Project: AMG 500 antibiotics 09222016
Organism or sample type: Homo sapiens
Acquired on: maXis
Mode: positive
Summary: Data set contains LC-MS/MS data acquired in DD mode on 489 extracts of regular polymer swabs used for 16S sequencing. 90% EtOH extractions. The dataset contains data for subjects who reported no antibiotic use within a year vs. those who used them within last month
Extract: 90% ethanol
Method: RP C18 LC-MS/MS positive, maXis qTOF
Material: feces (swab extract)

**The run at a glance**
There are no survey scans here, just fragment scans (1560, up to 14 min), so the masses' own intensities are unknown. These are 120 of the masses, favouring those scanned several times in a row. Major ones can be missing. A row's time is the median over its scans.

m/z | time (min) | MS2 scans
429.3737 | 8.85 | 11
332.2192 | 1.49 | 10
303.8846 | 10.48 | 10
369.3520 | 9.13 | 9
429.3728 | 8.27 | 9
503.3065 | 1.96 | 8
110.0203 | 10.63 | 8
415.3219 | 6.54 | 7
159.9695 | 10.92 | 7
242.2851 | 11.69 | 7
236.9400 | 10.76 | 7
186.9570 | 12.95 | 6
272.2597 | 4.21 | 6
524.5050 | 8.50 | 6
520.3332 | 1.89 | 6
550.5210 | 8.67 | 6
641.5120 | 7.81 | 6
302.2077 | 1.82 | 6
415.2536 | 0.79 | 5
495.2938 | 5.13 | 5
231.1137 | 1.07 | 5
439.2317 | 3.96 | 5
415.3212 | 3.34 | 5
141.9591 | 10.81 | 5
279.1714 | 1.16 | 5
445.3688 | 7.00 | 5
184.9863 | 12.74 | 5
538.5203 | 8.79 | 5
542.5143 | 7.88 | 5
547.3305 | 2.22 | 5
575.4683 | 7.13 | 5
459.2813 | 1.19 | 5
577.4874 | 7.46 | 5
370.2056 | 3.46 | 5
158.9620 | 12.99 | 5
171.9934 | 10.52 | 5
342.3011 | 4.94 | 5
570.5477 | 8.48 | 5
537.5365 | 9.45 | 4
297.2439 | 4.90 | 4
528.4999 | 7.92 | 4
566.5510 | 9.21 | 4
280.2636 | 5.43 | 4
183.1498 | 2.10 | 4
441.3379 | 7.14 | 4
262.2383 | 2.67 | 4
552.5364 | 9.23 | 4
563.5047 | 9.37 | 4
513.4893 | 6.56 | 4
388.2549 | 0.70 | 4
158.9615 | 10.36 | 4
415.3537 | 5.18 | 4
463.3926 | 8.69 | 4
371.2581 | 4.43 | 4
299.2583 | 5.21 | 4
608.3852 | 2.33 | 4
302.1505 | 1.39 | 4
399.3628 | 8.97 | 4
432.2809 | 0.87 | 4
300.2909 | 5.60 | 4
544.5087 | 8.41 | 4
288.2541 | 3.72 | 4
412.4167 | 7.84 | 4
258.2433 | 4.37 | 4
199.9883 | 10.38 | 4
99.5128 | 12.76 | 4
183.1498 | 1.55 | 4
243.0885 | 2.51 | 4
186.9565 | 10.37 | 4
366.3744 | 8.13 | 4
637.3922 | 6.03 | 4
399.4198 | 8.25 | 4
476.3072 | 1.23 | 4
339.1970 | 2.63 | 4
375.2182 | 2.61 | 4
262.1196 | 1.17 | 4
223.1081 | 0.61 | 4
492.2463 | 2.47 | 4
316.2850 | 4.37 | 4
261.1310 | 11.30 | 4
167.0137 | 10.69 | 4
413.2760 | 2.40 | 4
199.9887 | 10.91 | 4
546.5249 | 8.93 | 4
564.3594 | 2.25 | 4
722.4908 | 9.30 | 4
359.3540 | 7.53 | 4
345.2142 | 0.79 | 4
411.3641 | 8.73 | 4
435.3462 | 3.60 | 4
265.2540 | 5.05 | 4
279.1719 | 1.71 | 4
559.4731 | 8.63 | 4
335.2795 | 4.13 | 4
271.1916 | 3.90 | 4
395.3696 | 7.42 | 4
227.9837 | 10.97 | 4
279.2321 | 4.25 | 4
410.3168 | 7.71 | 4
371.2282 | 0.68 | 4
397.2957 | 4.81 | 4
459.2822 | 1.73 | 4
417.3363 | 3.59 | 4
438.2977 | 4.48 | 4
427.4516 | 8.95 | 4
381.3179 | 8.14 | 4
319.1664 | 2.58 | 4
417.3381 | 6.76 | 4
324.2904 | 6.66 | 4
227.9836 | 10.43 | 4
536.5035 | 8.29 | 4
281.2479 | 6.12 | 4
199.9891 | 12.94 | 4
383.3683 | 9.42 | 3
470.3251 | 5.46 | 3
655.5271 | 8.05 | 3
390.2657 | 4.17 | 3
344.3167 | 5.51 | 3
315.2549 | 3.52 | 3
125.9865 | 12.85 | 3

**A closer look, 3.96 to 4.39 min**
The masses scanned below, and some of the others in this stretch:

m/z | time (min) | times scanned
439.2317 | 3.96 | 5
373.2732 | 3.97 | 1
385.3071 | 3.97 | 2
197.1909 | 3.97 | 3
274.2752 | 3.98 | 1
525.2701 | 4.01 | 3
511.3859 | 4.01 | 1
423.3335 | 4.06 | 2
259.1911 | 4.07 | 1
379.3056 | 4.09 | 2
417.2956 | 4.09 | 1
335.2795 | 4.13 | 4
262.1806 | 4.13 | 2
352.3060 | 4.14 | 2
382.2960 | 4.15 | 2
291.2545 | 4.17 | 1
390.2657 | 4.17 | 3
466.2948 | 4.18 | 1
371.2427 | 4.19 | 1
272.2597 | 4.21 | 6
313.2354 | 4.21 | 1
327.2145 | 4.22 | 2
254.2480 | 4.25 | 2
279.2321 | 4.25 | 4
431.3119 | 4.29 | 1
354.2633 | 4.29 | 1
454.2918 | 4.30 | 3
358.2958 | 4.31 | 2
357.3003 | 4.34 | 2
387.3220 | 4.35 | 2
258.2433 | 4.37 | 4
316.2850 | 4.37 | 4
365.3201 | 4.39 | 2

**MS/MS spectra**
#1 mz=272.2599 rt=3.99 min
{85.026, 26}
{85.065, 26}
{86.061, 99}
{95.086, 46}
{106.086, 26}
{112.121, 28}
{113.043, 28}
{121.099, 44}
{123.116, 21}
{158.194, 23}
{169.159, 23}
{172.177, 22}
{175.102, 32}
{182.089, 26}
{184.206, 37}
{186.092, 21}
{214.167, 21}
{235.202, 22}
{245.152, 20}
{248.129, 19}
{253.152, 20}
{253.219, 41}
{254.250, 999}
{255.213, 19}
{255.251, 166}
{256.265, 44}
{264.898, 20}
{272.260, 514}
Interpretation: Likely formula C16H33NO2 ([M+H]+, ion C16H34NO2+). Confidence 0.77.
Possible structures for C16H33NO2 [M+H]+ (probability): 0.11 CCCCCCCCCCCCN1CCOC(O)C1 (in silico) | 0.89 something else
Assigned peaks: m/z 86.061 C4H8NO+ | m/z 95.086 C7H11+ | m/z 254.250 C16H32NO+ (H2O lost) | m/z 272.260 precursor

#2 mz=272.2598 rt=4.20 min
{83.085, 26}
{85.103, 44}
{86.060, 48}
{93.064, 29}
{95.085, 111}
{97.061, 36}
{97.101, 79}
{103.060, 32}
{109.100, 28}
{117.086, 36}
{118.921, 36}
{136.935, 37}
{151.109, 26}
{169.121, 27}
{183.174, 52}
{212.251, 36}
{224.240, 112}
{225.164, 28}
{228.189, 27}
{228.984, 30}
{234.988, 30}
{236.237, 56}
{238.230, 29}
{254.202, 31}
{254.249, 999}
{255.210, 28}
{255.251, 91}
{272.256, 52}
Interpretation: Likely formula C16H33NO2 ([M+H]+, ion C16H34NO2+). Confidence 0.91.
Assigned peaks: m/z 86.060 C4H8NO+ | m/z 95.085 C7H11+ | m/z 97.101 C7H13+ | m/z 183.174 C12H23O+ (C4H11NO lost) | m/z 236.237 C16H30N+ (2 H2O lost) | m/z 254.249 C16H32NO+ (H2O lost) | m/z 272.256 precursor

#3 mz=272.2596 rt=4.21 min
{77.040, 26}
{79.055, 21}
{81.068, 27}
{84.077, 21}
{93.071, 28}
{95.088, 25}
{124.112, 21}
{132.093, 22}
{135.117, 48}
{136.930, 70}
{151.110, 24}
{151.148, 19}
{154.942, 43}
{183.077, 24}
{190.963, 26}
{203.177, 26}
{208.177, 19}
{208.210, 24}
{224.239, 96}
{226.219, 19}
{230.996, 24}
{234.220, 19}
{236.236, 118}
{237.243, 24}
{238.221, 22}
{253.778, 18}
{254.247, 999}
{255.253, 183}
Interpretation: Ion formula C16H34NO2+; adduct and structure open. A better scan would help confirm this. Confidence 0.94.
Assigned peaks: m/z 135.117 C10H15+ | m/z 224.239 C15H30N+ (CH4O2 lost) | m/z 236.236 C16H30N+ (2 H2O lost) | m/z 254.247 C16H32NO+ (H2O lost)

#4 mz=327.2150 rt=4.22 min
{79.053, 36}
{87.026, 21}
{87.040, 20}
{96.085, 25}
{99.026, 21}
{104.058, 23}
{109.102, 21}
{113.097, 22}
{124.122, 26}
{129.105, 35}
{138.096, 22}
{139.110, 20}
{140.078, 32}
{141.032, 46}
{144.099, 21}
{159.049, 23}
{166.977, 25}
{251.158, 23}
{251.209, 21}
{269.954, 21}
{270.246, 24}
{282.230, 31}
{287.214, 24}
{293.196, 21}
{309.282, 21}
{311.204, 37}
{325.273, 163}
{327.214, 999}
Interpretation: Fragments with one fitting formula: 113.097 C7H13O+, 109.102 C8H13+. No formula scored well. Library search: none.

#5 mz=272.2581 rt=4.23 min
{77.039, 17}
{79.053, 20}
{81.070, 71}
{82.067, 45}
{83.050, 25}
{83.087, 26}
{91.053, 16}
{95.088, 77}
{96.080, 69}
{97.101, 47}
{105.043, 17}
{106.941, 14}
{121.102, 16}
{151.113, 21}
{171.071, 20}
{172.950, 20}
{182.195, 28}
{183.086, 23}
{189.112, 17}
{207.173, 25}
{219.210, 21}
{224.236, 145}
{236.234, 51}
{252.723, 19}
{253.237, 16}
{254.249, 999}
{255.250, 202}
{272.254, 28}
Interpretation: Likely formula C16H33NO2 ([M+H]+, ion C16H34NO2+). Confidence 0.95.
Assigned peaks: m/z 81.070 C6H9+ | m/z 96.080 C6H10N+ | m/z 97.101 C7H13+ | m/z 224.236 C15H30N+ (CH4O2 lost) | m/z 254.249 C16H32NO+ (H2O lost)

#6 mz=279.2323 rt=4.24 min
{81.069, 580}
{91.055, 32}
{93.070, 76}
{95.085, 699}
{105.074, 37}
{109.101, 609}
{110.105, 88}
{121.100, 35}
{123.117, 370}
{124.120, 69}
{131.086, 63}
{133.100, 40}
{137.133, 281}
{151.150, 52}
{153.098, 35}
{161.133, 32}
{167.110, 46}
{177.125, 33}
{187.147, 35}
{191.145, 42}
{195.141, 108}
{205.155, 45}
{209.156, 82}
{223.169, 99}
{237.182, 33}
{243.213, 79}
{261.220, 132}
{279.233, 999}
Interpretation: Likely the lipid FA 18:3 (C18H30O2, [M+H]+). Confidence 0.81.
Assigned peaks: m/z 81.069 C6H9+ | m/z 91.055 C7H7+ | m/z 93.070 C7H9+ | m/z 95.085 C7H11+ | m/z 109.101 C8H13+ | m/z 121.100 C9H13+ | m/z 123.117 C9H15+ | m/z 131.086 C10H11+ | m/z 133.100 C10H13+ | m/z 137.133 C10H17+ | m/z 161.133 C12H17+ | m/z 191.145 C13H19O+ (C5H12O lost) | m/z 223.169 C14H23O2+ (C4H8 lost) | m/z 261.220 C18H29O+ (H2O lost) | m/z 279.233 precursor

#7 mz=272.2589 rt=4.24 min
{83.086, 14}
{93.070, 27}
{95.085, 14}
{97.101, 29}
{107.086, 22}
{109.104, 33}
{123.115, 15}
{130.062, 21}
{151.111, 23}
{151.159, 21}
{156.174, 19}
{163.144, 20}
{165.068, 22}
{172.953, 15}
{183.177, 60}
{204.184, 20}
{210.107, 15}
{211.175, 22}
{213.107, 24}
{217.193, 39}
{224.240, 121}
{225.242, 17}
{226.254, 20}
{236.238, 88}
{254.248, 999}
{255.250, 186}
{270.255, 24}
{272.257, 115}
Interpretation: Likely formula C16H33NO2 ([M+H]+, ion C16H34NO2+). A better scan would help confirm this. Confidence 0.91.
Assigned peaks: m/z 236.238 C16H30N+ (2 H2O lost) | m/z 254.248 C16H32NO+ (H2O lost)

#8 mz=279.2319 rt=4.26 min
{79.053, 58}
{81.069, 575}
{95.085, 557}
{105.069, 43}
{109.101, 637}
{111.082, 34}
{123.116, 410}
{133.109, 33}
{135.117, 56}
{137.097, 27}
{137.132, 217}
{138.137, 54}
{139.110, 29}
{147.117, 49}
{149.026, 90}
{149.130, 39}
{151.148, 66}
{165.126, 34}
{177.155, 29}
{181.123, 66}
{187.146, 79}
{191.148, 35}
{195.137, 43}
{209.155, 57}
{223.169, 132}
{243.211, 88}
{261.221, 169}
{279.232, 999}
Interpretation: Likely the lipid FA 18:3 (C18H30O2, [M+H]+). Confidence 0.80.
Assigned peaks: m/z 79.053 C6H7+ | m/z 81.069 C6H9+ | m/z 95.085 C7H11+ | m/z 109.101 C8H13+ | m/z 123.116 C9H15+ | m/z 135.117 C10H15+ | m/z 137.097 C9H13O+ | m/z 137.132 C10H17+ | m/z 147.117 C11H15+ | m/z 151.148 C11H19+ | m/z 181.123 C11H17O2+ (C7H14 lost) | m/z 195.137 C12H19O2+ (C6H12 lost) | m/z 209.155 C13H21O2+ (C5H10 lost) | m/z 223.169 C14H23O2+ (C4H8 lost) | m/z 243.211 C18H27+ (2 H2O lost) | m/z 261.221 C18H29O+ (H2O lost) | m/z 279.232 precursor

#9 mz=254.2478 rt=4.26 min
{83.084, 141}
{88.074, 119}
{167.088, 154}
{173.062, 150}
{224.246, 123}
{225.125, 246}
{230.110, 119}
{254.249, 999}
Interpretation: Best ion formula, uncertain: C16H32NO+. Another ion of the same compound would help confirm this.

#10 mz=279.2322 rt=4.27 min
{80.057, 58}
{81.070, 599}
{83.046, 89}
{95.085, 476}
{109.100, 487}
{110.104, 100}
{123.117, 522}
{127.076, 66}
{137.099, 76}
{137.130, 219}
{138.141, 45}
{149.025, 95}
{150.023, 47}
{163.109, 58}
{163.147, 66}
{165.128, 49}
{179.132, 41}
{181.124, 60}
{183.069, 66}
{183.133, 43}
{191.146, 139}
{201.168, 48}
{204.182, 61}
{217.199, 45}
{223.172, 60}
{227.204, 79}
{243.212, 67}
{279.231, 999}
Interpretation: Ion formula C18H31O2+; adduct and structure open. Confidence 1.00.
Assigned peaks: m/z 81.070 C6H9+ | m/z 95.085 C7H11+ | m/z 109.100 C8H13+ | m/z 123.117 C9H15+ | m/z 127.076 C7H11O2+ | m/z 165.128 C11H17O+ | m/z 243.212 C18H27+ (2 H2O lost) | m/z 279.231 precursor

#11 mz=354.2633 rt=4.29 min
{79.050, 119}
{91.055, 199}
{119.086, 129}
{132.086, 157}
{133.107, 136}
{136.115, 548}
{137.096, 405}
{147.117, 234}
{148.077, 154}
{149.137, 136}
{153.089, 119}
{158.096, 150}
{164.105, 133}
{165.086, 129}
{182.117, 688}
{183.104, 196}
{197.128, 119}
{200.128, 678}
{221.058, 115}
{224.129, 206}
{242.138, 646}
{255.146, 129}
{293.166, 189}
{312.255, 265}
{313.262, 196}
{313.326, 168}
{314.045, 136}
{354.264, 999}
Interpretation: Ion formula C20H36NO4+; adduct and structure open. Confidence 0.93.
Assigned peaks: m/z 91.055 C7H7+ | m/z 119.086 C9H11+ | m/z 137.096 C9H13O+ | m/z 147.117 C11H15+ | m/z 158.096 C11H12N+ | m/z 182.117 C10H16NO2+ | m/z 200.128 C10H18NO3+ | m/z 224.129 C12H18NO3+ | m/z 242.138 C12H20NO4+ | m/z 312.255 C18H34NO3+ (C2H2O lost) | m/z 354.264 precursor

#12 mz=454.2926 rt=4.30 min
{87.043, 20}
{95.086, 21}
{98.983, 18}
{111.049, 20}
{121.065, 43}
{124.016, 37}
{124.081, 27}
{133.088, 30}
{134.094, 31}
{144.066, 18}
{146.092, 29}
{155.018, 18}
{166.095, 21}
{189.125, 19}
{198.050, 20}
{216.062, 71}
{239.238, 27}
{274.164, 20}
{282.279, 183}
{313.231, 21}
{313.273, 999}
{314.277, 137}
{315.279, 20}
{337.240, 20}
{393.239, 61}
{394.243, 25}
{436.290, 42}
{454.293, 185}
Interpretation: LPE 16:0, C21H44NO7P, [M+H]+; lysophosphatidylethanolamine by its class-specific fragments. Branching and the place of the chain on the backbone are not determined.
Assigned peaks: m/z 121.065 C8H9O+ | m/z 216.062 C5H15NO6P+ | m/z 282.279 C18H36NO+ | m/z 313.273 C19H37O3+ | m/z 393.239 C19H38O6P+ (C2H7NO lost) | m/z 454.293 precursor

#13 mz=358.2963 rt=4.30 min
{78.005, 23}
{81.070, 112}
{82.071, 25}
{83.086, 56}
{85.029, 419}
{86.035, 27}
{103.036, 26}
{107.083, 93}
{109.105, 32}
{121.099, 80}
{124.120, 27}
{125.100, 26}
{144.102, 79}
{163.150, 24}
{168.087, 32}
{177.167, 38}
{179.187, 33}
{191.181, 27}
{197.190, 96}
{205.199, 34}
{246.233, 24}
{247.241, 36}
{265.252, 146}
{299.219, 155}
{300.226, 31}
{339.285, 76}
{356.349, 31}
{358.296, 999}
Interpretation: [M+H]+ of CAR 13:0, C20H39NO4 (rule-based lipid annotation).
Assigned peaks: m/z 81.070 C6H9+ | m/z 83.086 C6H11+ | m/z 85.029 C4H5O2+ | m/z 144.102 C7H14NO2+ | m/z 163.150 C12H19+ | m/z 197.190 C13H25O+ | m/z 247.241 C18H31+ | m/z 265.252 C18H33O+ (C2H7NO3 lost) | m/z 358.296 precursor

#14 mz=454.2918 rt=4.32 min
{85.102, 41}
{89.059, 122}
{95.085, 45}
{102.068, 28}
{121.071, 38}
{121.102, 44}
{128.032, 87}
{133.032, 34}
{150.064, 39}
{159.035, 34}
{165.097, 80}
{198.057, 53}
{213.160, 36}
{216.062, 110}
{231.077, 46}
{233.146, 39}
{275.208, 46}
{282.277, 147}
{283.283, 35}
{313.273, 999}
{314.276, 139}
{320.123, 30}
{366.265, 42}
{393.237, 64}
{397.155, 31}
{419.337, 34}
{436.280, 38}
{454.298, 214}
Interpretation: lysophosphatidylethanolamine; LPE 16:0; C21H44NO7P; [M+H]+.
Assigned peaks: m/z 85.102 C6H13+ | m/z 89.059 C4H9O2+ | m/z 95.085 C7H11+ | m/z 121.102 C9H13+ | m/z 231.077 C10H16O4P+ | m/z 313.273 C19H37O3+ | m/z 366.265 C21H36NO4+ | m/z 393.237 C19H38O6P+ (C2H7NO lost) | m/z 454.298 precursor

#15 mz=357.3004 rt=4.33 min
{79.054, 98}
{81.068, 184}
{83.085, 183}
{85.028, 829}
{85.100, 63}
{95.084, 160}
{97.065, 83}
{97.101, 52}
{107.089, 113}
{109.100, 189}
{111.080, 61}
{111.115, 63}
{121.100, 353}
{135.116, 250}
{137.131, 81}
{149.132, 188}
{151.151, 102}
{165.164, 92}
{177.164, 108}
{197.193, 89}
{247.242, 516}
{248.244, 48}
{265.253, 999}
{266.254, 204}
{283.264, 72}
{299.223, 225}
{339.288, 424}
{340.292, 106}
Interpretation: [M+H]+ of C21H40O4. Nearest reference: MG 18:1; the fit is partial.
Assigned peaks: m/z 79.054 C6H7+ | m/z 83.085 C6H11+ | m/z 97.065 C6H9O+ | m/z 97.101 C7H13+ | m/z 109.100 C8H13+ | m/z 111.080 C7H11O+ | m/z 121.100 C9H13+ | m/z 135.116 C10H15+ | m/z 137.131 C10H17+ | m/z 149.132 C11H17+ | m/z 165.164 C12H21+ | m/z 177.164 C13H21+ | m/z 247.242 C18H31+ | m/z 265.253 C18H33O+ (C3H8O3 lost) | m/z 283.264 C18H35O2+ (C3H6O2 lost) | m/z 339.288 C21H39O3+ (H2O lost)

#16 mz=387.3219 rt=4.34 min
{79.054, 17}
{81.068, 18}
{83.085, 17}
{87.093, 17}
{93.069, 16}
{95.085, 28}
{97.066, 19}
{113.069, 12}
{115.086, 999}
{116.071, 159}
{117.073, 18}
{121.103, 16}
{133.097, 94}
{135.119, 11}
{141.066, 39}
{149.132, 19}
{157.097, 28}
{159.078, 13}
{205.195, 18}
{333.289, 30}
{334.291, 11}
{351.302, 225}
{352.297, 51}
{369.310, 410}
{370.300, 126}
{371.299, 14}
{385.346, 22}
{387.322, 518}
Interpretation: [M+H]+ of C21H42N2O4; a weak lead is 3-hydroxyhexadecanoyl ornithine, CCCCCCCCCCCCCC(O)CC(=O)NC(CCCN)C(=O)O or something close to it. Confidence 0.61.
Assigned peaks: m/z 115.086 C5H11N2O+ | m/z 116.071 C5H10NO2+ | m/z 133.097 C5H13N2O2+ | m/z 351.302 C21H39N2O2+ (2 H2O lost) | m/z 369.310 C21H41N2O3+ (H2O lost) | m/z 387.322 precursor

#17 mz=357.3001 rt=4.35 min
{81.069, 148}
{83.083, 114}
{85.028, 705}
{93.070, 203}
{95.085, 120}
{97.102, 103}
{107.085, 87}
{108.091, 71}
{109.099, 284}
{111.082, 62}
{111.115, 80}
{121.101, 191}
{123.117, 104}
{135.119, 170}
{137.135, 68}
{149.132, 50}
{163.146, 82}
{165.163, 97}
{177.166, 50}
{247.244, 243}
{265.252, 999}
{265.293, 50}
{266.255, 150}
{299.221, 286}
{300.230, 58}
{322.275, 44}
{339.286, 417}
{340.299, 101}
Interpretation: Likely formula C21H40O4 ([M+H]+, ion C21H41O4+). Confidence 0.93. Class: Glycerolipids.
Assigned peaks: m/z 81.069 C6H9+ | m/z 85.028 C4H5O2+ | m/z 93.070 C7H9+ | m/z 95.085 C7H11+ | m/z 97.102 C7H13+ | m/z 107.085 C8H11+ | m/z 121.101 C9H13+ | m/z 123.117 C9H15+ | m/z 149.132 C11H17+ | m/z 165.163 C12H21+ | m/z 247.244 C18H31+ | m/z 265.252 C18H33O+ (C3H8O3 lost) | m/z 299.221 C17H31O4+ (C4H10 lost)

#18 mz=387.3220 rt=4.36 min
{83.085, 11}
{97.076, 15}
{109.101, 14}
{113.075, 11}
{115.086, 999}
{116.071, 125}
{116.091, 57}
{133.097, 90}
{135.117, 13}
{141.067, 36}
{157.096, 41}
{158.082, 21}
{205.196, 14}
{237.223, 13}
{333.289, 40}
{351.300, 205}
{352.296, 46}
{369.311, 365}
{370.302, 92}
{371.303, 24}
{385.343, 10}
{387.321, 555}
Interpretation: [M+H]+ of C21H42N2O4; a weak lead is 3-hydroxyhexadecanoyl ornithine, CCCCCCCCCCCCCC(O)CC(=O)NC(CCCN)C(=O)O or something close to it. Confidence 0.62.
Assigned peaks: m/z 115.086 C5H11N2O+ | m/z 116.071 C5H10NO2+ | m/z 133.097 C5H13N2O2+ | m/z 333.289 C21H37N2O+ (3 H2O lost) | m/z 351.300 C21H39N2O2+ (2 H2O lost) | m/z 369.311 C21H41N2O3+ (H2O lost) | m/z 387.321 precursor

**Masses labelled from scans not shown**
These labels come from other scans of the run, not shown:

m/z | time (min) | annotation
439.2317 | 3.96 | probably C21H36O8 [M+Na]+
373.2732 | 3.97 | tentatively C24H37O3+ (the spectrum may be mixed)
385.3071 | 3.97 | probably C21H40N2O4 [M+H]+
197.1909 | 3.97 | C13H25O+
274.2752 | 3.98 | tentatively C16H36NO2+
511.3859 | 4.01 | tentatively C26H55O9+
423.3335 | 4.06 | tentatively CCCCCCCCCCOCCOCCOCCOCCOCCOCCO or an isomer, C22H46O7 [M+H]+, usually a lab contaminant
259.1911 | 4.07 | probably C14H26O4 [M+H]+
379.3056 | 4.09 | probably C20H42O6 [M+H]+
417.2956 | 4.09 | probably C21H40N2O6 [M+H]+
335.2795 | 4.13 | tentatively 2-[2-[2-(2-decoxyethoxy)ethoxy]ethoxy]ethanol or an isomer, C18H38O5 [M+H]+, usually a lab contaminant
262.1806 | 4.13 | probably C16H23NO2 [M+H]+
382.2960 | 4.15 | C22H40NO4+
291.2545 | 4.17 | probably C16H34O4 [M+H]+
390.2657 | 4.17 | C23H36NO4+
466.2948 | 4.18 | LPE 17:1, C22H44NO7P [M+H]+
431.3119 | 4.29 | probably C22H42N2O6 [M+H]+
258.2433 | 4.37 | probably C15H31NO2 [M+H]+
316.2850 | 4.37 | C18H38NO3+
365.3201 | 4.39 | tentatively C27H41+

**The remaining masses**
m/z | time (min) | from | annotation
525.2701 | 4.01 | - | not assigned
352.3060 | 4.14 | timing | probably [M+NH4]+ of the molecule that gives 335.2795 (C18H38O5), usually a lab contaminant
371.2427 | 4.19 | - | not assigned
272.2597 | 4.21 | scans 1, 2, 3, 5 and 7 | probably C16H33NO2 [M+H]+
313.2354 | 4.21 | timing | probably [M+Na]+ of the molecule that gives 291.2545 (C16H34O4)
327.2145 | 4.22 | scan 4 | not assigned
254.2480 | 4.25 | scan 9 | tentatively C16H32NO+
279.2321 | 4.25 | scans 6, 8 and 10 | likely FA 18:3, C18H30O2 [M+H]+
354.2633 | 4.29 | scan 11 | C20H36NO4+
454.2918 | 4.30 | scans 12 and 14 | LPE 16:0, C21H44NO7P [M+H]+
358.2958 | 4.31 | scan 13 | CAR 13:0, C20H39NO4 [M+H]+
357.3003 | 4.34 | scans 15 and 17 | tentatively MG 18:1 or an isomer, C21H40O4 [M+H]+
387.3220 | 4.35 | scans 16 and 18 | tentatively 3-hydroxyhexadecanoyl ornithine or an isomer, C21H42N2O4 [M+H]+

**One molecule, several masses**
- At 4.13 min, 2 masses probably come from one molecule, tentatively 2-[2-[2-(2-decoxyethoxy)ethoxy]ethoxy]ethanol or an isomer (C18H38O5), usually a lab contaminant: 335.2795 [M+H]+ and 352.3060 [M+NH4]+.
- At 4.17 min, 2 masses probably come from one molecule, C16H34O4: 291.2545 [M+H]+ and 313.2354 [M+Na]+.